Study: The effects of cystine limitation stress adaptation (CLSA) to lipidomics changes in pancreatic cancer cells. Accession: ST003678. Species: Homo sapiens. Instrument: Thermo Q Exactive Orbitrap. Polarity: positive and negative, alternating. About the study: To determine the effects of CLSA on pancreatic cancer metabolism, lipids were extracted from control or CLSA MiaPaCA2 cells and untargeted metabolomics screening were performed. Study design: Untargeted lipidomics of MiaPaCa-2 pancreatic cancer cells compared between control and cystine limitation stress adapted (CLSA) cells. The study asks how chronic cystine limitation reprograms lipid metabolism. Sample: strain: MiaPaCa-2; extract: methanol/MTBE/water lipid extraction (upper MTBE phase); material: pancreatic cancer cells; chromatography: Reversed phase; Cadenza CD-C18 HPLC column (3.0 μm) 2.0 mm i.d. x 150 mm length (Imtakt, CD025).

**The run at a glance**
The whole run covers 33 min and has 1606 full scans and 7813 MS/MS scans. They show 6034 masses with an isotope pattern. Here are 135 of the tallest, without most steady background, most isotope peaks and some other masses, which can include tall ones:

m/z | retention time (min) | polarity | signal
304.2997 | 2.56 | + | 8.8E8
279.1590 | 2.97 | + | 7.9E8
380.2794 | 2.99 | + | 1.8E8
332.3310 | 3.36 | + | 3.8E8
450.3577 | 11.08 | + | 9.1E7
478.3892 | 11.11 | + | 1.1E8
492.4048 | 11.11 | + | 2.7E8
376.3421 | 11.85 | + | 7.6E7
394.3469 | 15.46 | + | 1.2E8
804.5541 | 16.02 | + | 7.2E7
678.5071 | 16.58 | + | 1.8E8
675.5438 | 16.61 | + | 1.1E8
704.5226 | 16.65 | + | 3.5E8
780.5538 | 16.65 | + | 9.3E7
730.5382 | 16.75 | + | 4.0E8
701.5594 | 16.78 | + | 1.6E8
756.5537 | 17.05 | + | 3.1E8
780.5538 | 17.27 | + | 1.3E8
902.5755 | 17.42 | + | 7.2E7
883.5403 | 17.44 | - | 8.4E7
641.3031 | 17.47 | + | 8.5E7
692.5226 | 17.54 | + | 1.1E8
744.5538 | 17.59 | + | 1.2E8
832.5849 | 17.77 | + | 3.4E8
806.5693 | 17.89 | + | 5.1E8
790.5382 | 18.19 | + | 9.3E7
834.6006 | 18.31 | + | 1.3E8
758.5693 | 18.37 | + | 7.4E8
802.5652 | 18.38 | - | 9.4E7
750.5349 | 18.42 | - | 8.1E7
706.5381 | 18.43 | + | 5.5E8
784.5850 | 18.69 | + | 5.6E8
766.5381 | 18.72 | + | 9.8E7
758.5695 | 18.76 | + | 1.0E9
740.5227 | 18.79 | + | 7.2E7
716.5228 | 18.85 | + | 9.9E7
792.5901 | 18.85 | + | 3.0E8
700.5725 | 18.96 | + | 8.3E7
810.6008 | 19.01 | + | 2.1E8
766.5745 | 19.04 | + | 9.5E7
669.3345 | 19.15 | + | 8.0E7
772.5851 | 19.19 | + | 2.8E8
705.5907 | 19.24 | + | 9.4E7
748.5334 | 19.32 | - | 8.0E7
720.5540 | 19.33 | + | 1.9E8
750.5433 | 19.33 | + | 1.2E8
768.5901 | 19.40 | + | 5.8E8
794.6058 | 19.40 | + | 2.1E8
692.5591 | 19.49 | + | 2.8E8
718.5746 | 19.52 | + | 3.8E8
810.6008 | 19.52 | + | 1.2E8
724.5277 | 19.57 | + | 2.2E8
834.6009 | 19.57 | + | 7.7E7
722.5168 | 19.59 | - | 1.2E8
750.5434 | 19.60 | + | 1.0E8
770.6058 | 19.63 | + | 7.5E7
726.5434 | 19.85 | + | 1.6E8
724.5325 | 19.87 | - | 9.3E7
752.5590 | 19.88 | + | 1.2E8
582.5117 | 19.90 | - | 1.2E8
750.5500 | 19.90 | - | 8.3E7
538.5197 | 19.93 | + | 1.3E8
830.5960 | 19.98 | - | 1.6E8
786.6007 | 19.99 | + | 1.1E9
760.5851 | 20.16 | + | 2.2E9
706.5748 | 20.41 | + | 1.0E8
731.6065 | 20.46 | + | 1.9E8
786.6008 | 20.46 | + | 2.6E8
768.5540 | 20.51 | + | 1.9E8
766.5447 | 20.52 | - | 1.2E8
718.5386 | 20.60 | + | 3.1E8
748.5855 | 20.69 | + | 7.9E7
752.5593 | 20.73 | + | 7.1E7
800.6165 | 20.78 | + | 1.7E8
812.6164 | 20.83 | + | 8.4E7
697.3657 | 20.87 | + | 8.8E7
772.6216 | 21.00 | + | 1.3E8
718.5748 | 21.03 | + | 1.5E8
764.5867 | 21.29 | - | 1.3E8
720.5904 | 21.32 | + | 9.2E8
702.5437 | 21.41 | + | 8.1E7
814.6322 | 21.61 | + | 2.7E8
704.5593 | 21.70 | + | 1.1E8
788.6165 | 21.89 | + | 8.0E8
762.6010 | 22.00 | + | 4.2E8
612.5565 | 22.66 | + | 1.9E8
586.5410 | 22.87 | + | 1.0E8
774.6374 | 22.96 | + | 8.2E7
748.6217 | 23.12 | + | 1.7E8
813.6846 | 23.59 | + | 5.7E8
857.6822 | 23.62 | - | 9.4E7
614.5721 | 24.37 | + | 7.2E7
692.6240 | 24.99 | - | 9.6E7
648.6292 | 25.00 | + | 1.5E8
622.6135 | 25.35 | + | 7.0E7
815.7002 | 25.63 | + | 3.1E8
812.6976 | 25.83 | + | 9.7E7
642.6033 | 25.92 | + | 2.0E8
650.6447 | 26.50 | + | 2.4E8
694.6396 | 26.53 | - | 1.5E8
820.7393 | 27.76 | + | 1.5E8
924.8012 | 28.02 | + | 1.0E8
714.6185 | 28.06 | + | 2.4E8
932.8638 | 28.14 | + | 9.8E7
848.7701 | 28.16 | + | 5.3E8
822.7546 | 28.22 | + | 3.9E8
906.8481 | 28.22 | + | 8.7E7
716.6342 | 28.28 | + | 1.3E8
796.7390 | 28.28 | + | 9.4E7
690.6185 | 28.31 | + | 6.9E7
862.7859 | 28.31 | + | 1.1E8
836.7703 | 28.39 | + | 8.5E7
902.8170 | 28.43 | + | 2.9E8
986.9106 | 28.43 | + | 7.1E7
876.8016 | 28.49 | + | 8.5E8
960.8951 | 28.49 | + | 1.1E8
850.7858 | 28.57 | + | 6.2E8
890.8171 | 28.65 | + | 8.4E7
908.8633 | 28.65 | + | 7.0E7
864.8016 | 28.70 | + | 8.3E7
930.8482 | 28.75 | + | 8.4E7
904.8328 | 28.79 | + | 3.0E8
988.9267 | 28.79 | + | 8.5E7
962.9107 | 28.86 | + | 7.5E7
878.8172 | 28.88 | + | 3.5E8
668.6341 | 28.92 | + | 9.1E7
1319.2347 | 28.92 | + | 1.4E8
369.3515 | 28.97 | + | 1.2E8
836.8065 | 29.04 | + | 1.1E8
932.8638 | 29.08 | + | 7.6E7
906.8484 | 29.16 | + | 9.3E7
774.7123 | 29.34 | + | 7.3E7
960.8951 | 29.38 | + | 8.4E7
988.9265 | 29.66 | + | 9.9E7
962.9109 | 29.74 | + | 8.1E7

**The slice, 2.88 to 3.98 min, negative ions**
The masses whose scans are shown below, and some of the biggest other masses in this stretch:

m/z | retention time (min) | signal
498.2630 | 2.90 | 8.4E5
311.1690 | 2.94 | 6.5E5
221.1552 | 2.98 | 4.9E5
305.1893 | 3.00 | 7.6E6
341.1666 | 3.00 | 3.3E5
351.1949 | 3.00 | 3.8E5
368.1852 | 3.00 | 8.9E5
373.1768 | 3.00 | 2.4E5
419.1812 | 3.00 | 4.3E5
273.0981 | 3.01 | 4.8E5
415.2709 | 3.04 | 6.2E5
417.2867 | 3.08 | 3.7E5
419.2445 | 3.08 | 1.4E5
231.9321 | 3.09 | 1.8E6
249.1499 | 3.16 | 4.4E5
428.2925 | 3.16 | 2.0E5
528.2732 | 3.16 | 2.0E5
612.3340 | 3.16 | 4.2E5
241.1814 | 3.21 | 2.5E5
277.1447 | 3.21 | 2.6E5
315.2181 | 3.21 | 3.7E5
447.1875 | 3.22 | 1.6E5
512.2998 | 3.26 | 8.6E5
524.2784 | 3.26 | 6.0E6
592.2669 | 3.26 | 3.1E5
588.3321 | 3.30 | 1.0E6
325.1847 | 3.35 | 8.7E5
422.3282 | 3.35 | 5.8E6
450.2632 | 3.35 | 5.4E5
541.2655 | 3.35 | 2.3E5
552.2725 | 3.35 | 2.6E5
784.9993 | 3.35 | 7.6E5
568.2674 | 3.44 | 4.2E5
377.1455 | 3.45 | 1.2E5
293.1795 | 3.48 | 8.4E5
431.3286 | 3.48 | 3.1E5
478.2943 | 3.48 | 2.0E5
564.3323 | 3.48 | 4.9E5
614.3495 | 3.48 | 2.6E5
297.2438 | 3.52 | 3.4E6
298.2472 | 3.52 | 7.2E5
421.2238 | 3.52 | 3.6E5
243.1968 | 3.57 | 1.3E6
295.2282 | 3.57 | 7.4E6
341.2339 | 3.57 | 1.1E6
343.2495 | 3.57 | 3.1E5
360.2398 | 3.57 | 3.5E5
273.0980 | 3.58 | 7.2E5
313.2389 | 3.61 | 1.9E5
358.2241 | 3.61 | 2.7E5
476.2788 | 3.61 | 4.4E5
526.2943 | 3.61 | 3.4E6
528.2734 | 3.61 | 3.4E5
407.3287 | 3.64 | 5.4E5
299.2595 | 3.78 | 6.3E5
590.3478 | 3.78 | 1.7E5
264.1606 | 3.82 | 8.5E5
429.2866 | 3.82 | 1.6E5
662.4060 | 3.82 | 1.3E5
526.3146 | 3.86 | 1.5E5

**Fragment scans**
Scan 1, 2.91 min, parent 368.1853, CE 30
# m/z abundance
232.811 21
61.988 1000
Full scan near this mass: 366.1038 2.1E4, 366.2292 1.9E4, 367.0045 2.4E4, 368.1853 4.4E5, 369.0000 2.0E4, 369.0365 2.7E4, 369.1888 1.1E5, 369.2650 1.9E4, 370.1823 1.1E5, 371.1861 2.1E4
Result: Candidate ion formulas, none certain: C22H26NO4-, score 0.15.

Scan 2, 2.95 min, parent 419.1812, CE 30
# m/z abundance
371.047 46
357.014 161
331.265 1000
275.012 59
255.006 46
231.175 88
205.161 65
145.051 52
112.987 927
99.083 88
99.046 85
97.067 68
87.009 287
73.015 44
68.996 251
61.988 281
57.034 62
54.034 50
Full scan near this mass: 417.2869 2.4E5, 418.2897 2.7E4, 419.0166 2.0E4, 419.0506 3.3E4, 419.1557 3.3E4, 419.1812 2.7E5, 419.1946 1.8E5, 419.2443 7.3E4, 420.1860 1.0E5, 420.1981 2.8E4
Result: By mass alone: 87.009 C3H3O3-, 57.034 C3H5O-. The spectrum may be mixed.

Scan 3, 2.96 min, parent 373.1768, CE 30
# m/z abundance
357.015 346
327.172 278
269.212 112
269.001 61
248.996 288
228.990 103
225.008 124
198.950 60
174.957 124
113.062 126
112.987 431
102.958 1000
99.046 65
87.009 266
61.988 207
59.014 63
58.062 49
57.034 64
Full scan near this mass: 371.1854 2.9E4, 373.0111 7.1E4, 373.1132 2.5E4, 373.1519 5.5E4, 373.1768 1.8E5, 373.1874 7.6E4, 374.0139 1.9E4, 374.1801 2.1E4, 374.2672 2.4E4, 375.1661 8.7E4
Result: By mass alone: 87.009 C3H3O3-, 59.014 C2H3O2-, 57.034 C3H5O-. The spectrum may be mixed.

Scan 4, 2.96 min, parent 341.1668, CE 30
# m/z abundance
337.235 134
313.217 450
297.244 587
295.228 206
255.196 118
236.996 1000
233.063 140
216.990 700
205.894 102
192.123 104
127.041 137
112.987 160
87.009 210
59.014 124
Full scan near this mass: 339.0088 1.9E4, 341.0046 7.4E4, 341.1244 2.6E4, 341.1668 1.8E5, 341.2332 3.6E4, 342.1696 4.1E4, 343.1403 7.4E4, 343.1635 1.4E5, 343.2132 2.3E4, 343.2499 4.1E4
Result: By mass alone: 87.009 C3H3O3-, 59.014 C2H3O2-.

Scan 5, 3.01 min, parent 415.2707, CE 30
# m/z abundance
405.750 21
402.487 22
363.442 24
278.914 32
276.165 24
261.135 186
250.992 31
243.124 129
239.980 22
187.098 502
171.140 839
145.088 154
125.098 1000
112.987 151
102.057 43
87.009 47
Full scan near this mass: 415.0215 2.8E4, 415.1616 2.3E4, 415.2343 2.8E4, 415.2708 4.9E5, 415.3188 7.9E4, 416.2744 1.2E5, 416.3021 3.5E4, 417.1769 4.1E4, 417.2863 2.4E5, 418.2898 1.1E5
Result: Ion formula probably C22H39O7-. (p = 0.74).
Fragment ions:
  87.009: C3H3O3-
  125.098: C8H13O-
  145.088: C7H13O3-
  171.140: C10H19O2-
  187.098: C9H15O4-
  243.124: C12H19O5-
  261.135: C12H21O6-

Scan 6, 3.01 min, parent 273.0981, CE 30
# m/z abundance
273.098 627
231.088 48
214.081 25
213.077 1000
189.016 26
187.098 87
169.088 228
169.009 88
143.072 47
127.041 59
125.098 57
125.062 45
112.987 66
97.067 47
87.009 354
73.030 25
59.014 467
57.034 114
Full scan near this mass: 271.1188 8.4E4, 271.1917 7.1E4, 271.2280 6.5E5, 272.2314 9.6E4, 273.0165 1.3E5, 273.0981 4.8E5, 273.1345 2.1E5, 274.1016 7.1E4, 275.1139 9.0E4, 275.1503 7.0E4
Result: Composition C12H17O7-; not identified further. (p = 0.99).
Fragment ions:
  57.034: C3H5O-
  59.014: C2H3O2-
  87.009: C3H3O3-
  97.067: C6H9O-
  125.062: C7H9O2-
  125.098: C8H13O-
  127.041: C6H7O3-
  143.072: C7H11O3-
  169.088: C9H13O3-
  187.098: C9H15O4-
  213.077: C10H13O5-
  231.088: C10H15O6-
  273.098: precursor

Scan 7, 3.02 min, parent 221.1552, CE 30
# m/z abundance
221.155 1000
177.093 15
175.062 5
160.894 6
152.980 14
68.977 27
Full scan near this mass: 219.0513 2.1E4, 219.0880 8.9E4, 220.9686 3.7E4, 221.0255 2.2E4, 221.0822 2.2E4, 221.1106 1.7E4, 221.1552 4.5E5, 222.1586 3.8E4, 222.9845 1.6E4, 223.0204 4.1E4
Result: Ion formula probably C14H21O2-. A better scan would help confirm this.

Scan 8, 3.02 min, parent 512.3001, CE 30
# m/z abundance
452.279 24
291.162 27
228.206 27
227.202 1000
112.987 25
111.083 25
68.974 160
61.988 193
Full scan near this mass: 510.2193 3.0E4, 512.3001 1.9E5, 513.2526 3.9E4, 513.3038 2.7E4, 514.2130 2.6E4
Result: Composition C23H47NO9P-; not identified further. (p = 0.99). Class: Glycerophospholipids.
Fragment ions:
  227.202: C14H27O2-

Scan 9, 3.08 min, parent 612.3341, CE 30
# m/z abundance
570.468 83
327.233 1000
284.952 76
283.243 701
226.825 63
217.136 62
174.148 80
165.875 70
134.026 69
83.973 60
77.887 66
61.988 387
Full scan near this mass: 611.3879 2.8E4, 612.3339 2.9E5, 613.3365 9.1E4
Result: Ion formula probably C38H46NO6-. (p = 0.54).
Fragment ions:
  283.243: C21H31-
  327.233: C22H31O2-

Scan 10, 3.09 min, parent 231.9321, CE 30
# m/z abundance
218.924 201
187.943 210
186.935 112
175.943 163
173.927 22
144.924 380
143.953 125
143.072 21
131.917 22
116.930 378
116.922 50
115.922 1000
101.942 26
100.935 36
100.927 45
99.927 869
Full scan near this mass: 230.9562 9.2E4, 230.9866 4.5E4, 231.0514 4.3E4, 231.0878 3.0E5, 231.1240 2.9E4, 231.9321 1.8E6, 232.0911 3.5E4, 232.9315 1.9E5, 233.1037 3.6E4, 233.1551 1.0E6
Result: Likely inorganic or metal-containing ion. (p = 0.80)

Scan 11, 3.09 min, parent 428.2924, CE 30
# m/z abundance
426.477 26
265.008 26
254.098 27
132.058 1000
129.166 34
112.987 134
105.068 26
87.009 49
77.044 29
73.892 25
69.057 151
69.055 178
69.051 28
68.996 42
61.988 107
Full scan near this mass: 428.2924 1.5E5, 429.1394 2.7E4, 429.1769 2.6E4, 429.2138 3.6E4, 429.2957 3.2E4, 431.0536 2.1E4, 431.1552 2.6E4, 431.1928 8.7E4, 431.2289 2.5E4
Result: Candidate ion formulas, none certain: C25H38N3O3-, score 0.11.

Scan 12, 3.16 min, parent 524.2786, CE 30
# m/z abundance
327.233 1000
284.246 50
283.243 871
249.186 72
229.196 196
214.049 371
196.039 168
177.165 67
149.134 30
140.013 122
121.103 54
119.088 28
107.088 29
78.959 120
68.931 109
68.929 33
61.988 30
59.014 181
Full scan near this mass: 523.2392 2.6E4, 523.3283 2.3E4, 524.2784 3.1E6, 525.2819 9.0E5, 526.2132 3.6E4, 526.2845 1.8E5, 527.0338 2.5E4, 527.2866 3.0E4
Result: [M-H]- of LPE 22:6, C27H44NO7P (rule-based lipid annotation).
Fragment ions:
  59.014: C2H3O2-
  78.959: O3P-
  121.103: C9H13-
  140.013: C2H7NO4P-
  177.165: C13H21-
  196.039: C5H11NO5P-
  214.049: C5H13NO6P-
  229.196: C17H25-
  249.186: C16H25O2-
  283.243: C21H31-
  327.233: C22H31O2-

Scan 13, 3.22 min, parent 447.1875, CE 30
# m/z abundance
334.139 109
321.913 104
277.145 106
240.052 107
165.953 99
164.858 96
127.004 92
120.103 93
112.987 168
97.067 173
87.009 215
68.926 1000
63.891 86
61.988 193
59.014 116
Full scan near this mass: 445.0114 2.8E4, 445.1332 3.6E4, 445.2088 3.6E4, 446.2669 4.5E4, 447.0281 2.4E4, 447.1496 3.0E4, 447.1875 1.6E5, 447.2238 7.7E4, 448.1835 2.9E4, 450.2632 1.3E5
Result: By mass alone: 127.004 C5H3O4-, 120.103 C5H14NO2-, 87.009 C3H3O3-, 59.014 C2H3O2-.

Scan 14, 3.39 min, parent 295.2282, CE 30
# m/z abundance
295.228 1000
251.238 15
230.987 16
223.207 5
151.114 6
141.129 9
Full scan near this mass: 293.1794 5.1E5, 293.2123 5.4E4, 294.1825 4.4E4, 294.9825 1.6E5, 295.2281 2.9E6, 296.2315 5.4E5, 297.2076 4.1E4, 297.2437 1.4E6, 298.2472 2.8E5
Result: Composition C18H31O3-; not identified further. (p = 0.97).
Fragment ions:
  141.129: C9H17O-
  151.114: C10H15O-
  223.207: C15H27O-
  251.238: C17H31O-
  295.228: precursor

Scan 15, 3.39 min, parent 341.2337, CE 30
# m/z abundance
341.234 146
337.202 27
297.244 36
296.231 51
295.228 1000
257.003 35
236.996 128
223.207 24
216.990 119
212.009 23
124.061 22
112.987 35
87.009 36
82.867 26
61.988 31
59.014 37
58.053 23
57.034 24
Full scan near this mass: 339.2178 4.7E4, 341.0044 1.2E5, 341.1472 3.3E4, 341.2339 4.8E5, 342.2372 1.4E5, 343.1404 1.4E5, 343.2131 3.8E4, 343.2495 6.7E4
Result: Elutes with scan 14, and together they fit one molecule, C18H32O3, as [M-H]- there and [M+HCOO]- here. So this ion is probably C19H33O5-.
Fragment ions:
  295.228: C18H31O3-
  341.234: precursor

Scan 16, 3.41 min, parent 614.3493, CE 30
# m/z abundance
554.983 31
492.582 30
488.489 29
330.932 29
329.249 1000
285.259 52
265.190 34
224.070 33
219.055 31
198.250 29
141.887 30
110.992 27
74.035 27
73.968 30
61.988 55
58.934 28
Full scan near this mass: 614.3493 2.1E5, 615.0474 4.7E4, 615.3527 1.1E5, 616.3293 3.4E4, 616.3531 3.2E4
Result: Candidate ion formulas, none certain: C38H48NO6-, score 0.79. Top candidate: [M-H]- of C38H49NO6. Assuming C38H48NO6-: fragments: 329.249 C22H33O2-, 285.259 C21H33-.

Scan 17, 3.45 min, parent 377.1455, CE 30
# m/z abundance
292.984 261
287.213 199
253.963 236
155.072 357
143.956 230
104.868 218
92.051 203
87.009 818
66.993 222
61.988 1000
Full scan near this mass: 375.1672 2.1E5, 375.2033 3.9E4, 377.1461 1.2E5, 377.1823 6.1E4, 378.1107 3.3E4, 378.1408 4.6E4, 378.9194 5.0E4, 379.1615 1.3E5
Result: By mass alone: 155.072 C8H11O3-, 92.051 C6H6N-, 87.009 C3H3O3-.

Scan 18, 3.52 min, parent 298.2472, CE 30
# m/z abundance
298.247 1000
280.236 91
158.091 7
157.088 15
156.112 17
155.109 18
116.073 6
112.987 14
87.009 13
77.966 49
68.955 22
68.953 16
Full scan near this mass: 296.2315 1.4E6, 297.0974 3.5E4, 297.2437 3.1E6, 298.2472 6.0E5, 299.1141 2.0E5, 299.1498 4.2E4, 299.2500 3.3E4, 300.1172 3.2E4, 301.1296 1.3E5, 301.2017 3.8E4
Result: Ion formula probably C18H33O3-. The selected precursor is its M+1 isotope peak.

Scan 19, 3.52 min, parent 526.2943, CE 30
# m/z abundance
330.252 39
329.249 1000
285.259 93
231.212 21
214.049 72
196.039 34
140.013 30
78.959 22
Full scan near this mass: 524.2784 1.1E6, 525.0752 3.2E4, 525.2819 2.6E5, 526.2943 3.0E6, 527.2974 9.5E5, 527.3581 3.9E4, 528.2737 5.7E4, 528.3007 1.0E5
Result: lysophosphatidylethanolamine; LPE 22:5; C27H46NO7P; [M-H]-. The chain is known only by its carbons and double bonds.
Fragment ions:
  214.049: C5H13NO6P-
  285.259: C21H33-
  329.249: C22H33O2-

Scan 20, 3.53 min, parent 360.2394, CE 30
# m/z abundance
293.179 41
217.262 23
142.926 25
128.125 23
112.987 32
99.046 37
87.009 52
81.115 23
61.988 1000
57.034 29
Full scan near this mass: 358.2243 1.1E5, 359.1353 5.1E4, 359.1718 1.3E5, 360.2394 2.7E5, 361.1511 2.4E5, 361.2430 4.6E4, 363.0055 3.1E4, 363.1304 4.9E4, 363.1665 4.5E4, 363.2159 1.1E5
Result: Composition C18H34NO6-; not identified further. (p = 0.95).
Fragment ions:
  87.009: C3H3O3-

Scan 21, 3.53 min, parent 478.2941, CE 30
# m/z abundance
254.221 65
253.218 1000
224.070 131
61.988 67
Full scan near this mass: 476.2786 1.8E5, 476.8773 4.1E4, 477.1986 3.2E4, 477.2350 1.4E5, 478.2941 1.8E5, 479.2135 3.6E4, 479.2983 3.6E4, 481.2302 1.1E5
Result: C23H45NO7P-; most likely C23H46NO7P as [M-H]-. No structure assigned. (p = 0.99). Class: Glycerophospholipids.
Ranked candidates for C23H46NO7P [M-H]-:
  CCCCCCC=CCCCCCCCC(=O)OCC(O)COP(=O)(O)OCCN(C)C (in silico), p=15%
  something else, p=85%
Fragment ions:
  224.070: C7H15NO5P-
  253.218: C16H29O2-

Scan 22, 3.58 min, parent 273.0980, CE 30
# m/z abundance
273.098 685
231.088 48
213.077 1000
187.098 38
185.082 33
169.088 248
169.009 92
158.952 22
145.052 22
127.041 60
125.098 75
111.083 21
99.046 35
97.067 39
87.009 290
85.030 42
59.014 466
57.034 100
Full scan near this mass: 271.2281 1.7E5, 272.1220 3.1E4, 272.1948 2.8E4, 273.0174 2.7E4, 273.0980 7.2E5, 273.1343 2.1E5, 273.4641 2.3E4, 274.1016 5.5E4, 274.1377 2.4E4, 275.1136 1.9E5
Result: Composition C12H17O7-; not identified further. (p = 0.99).
Fragment ions:
  57.034: C3H5O-
  59.014: C2H3O2-
  85.030: C4H5O2-
  87.009: C3H3O3-
  125.098: C8H13O-
  127.041: C6H7O3-
  169.088: C9H13O3-
  213.077: C10H13O5-
  231.088: C10H15O6-
  273.098: precursor

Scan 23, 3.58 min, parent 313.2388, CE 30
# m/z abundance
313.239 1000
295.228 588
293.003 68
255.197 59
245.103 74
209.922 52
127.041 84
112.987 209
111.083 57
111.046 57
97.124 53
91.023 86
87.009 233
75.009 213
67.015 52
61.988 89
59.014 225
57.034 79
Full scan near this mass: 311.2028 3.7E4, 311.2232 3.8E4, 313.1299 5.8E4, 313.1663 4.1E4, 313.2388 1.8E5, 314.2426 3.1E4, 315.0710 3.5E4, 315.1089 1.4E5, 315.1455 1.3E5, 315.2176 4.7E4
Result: Precursor loses H2O to 295.228. Candidate ion formulas, none certain: C18H33O4-, score 0.91. Assuming C18H33O4-: peaks explained: 295.228 C18H31O3-, 255.197 C15H27O3-, 127.041 C6H7O3-, 111.046 C6H7O2-, 87.009 C3H3O3-, 75.009 C2H3O3-, 59.014 C2H3O2-, 57.034 C3H5O-.

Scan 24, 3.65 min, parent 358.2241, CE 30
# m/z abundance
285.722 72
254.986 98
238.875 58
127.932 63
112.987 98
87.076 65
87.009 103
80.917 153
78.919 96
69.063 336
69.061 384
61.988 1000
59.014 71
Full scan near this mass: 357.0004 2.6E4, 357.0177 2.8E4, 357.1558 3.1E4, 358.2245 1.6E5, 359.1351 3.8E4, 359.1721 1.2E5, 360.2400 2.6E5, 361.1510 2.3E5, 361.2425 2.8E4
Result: This mass peaks at the same time as that of scan 14, and together they fit one molecule, C18H32O3, as [M-H]- there and [M+NO3]- here. The ion is then C18H32NO6-.
Fragment ions:
  59.014: C2H3O2-
  87.009: C3H3O3-

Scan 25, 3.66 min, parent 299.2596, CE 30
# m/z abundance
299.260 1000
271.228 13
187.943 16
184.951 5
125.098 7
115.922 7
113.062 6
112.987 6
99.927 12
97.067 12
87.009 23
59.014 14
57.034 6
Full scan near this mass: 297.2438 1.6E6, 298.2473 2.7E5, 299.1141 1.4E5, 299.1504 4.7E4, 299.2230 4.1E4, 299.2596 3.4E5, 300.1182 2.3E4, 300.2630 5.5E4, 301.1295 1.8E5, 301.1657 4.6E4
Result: Ion formula probably C18H35O3-. (p = 0.81).
Fragment ions:
  57.034: C3H5O-
  59.014: C2H3O2-
  87.009: C3H3O3-
  97.067: C6H9O-
  125.098: C8H13O-
  271.228: C16H31O3-
  299.260: precursor

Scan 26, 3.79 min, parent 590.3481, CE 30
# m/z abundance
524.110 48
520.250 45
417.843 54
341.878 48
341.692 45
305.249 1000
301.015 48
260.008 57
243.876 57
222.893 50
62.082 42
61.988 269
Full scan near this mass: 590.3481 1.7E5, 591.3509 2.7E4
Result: Candidate ion formulas, none certain: C36H48NO6-, score 0.44; C29H53NO9P-, score 0.20; C28H52N3O8S-, score 0.17.

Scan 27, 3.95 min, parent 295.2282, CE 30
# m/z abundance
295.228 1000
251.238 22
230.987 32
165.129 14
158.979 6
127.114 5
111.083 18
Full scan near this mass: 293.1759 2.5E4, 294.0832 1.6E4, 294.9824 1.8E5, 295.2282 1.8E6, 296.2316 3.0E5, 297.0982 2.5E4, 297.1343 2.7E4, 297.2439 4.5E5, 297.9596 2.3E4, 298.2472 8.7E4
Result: Ion formula probably C18H31O3-. (p = 0.82).
Fragment ions:
  111.083: C7H11O-
  165.129: C11H17O-
  251.238: C17H31O-
  295.228: precursor

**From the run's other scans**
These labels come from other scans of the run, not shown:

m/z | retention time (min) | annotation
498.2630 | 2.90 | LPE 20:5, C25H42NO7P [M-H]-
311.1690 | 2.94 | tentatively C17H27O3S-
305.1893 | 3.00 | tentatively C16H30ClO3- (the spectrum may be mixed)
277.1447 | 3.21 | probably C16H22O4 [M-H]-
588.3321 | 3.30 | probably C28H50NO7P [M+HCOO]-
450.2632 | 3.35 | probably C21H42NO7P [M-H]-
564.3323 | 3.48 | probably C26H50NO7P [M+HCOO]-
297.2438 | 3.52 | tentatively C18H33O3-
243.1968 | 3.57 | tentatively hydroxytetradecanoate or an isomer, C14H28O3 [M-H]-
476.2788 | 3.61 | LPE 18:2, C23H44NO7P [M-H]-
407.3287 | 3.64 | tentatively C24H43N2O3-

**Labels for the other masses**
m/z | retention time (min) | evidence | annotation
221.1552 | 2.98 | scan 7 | tentatively C14H21O2-
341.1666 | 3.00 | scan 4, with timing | probably [M+Cl]- of the molecule that gives 305.1893 (tentatively C16H31ClO3)
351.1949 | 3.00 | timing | probably [M+HCOO]- of the molecule that gives 305.1893 (tentatively C16H31ClO3)
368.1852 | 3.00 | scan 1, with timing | probably [M+NO3]- of the molecule that gives 305.1893 (tentatively C16H31ClO3)
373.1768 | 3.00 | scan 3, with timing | probably [M-H+HCOONa]- of the molecule that gives 305.1893 (tentatively C16H31ClO3)
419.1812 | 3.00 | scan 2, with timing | probably [M+CF3COO]- of the molecule that gives 305.1893 (tentatively C16H31ClO3)
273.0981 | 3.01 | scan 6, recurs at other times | C12H17O7- (perhaps background, or a peak's tail)
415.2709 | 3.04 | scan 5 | tentatively C22H39O7-
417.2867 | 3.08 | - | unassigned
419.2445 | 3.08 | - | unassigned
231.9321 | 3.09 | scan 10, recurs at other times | probably an inorganic or metal-containing ion (perhaps background, or a peak's tail)
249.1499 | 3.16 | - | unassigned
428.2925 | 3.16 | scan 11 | unassigned
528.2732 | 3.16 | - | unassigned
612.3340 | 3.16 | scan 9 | tentatively C38H46NO6-
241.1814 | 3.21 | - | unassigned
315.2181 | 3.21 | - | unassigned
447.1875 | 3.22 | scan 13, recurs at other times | unassigned (perhaps background, or a peak's tail)
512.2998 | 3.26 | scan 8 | C23H47NO9P-
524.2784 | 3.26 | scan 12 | LPE 22:6, C27H44NO7P [M-H]-
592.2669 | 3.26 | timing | probably [M-H+HCOONa]- of the molecule that gives 524.2784 (LPE 22:6)
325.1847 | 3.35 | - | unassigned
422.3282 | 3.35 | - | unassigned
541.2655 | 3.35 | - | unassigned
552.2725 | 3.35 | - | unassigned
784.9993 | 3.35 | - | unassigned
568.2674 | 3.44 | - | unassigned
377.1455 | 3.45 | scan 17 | unassigned
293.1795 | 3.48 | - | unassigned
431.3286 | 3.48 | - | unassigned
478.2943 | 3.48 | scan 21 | probably C23H46NO7P [M-H]-
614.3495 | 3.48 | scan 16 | unassigned
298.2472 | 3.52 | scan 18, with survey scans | probably an isotope peak of 297.2438
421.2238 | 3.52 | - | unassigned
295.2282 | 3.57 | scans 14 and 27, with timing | probably [M-H]- of the molecule that gives 341.2339 (C18H32O3)
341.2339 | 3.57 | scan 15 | C19H33O5-, which with 295.2282 and 358.2241 fits [M+HCOO]- of C18H32O3
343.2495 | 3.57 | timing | probably [M+HCOO]- of the molecule that gives 297.2438 (tentatively C18H34O3)
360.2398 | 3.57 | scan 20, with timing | probably [M+NO3]- of the molecule that gives 297.2438 (tentatively C18H34O3)
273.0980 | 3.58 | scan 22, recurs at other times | C12H17O7- (perhaps background, or a peak's tail)
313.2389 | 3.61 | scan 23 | unassigned
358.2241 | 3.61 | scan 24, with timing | probably [M+NO3]- of the molecule that gives 341.2339 (C18H32O3)
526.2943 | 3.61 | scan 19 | LPE 22:5, C27H46NO7P [M-H]-
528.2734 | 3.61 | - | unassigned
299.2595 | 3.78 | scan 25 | tentatively C18H35O3-
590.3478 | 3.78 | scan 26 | unassigned
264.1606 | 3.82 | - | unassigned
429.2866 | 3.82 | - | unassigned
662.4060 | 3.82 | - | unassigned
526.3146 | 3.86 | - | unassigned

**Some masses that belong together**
- At 3.00 min, 6 masses probably come from one molecule, C16H31ClO3: 305.1893 [M-H]-, 351.1949 [M+HCOO]-, 341.1666 [M+Cl]-, 368.1852 [M+NO3]-, 373.1768 [M-H+HCOONa]- and 419.1812 [M+CF3COO]-.
- At 3.26 min, 2 masses probably come from one molecule, LPE 22:6 (C27H44NO7P): 524.2784 [M-H]- and 592.2669 [M-H+HCOONa]-.
- At 3.52 min, 3 masses probably come from one molecule, C18H34O3: 297.2438 [M-H]-, 343.2495 [M+HCOO]- and 360.2398 [M+NO3]-.
- At 3.57 min, 3 masses probably come from one molecule, C18H32O3: 341.2339 [M+HCOO]-, 295.2282 [M-H]- and 358.2241 [M+NO3]-.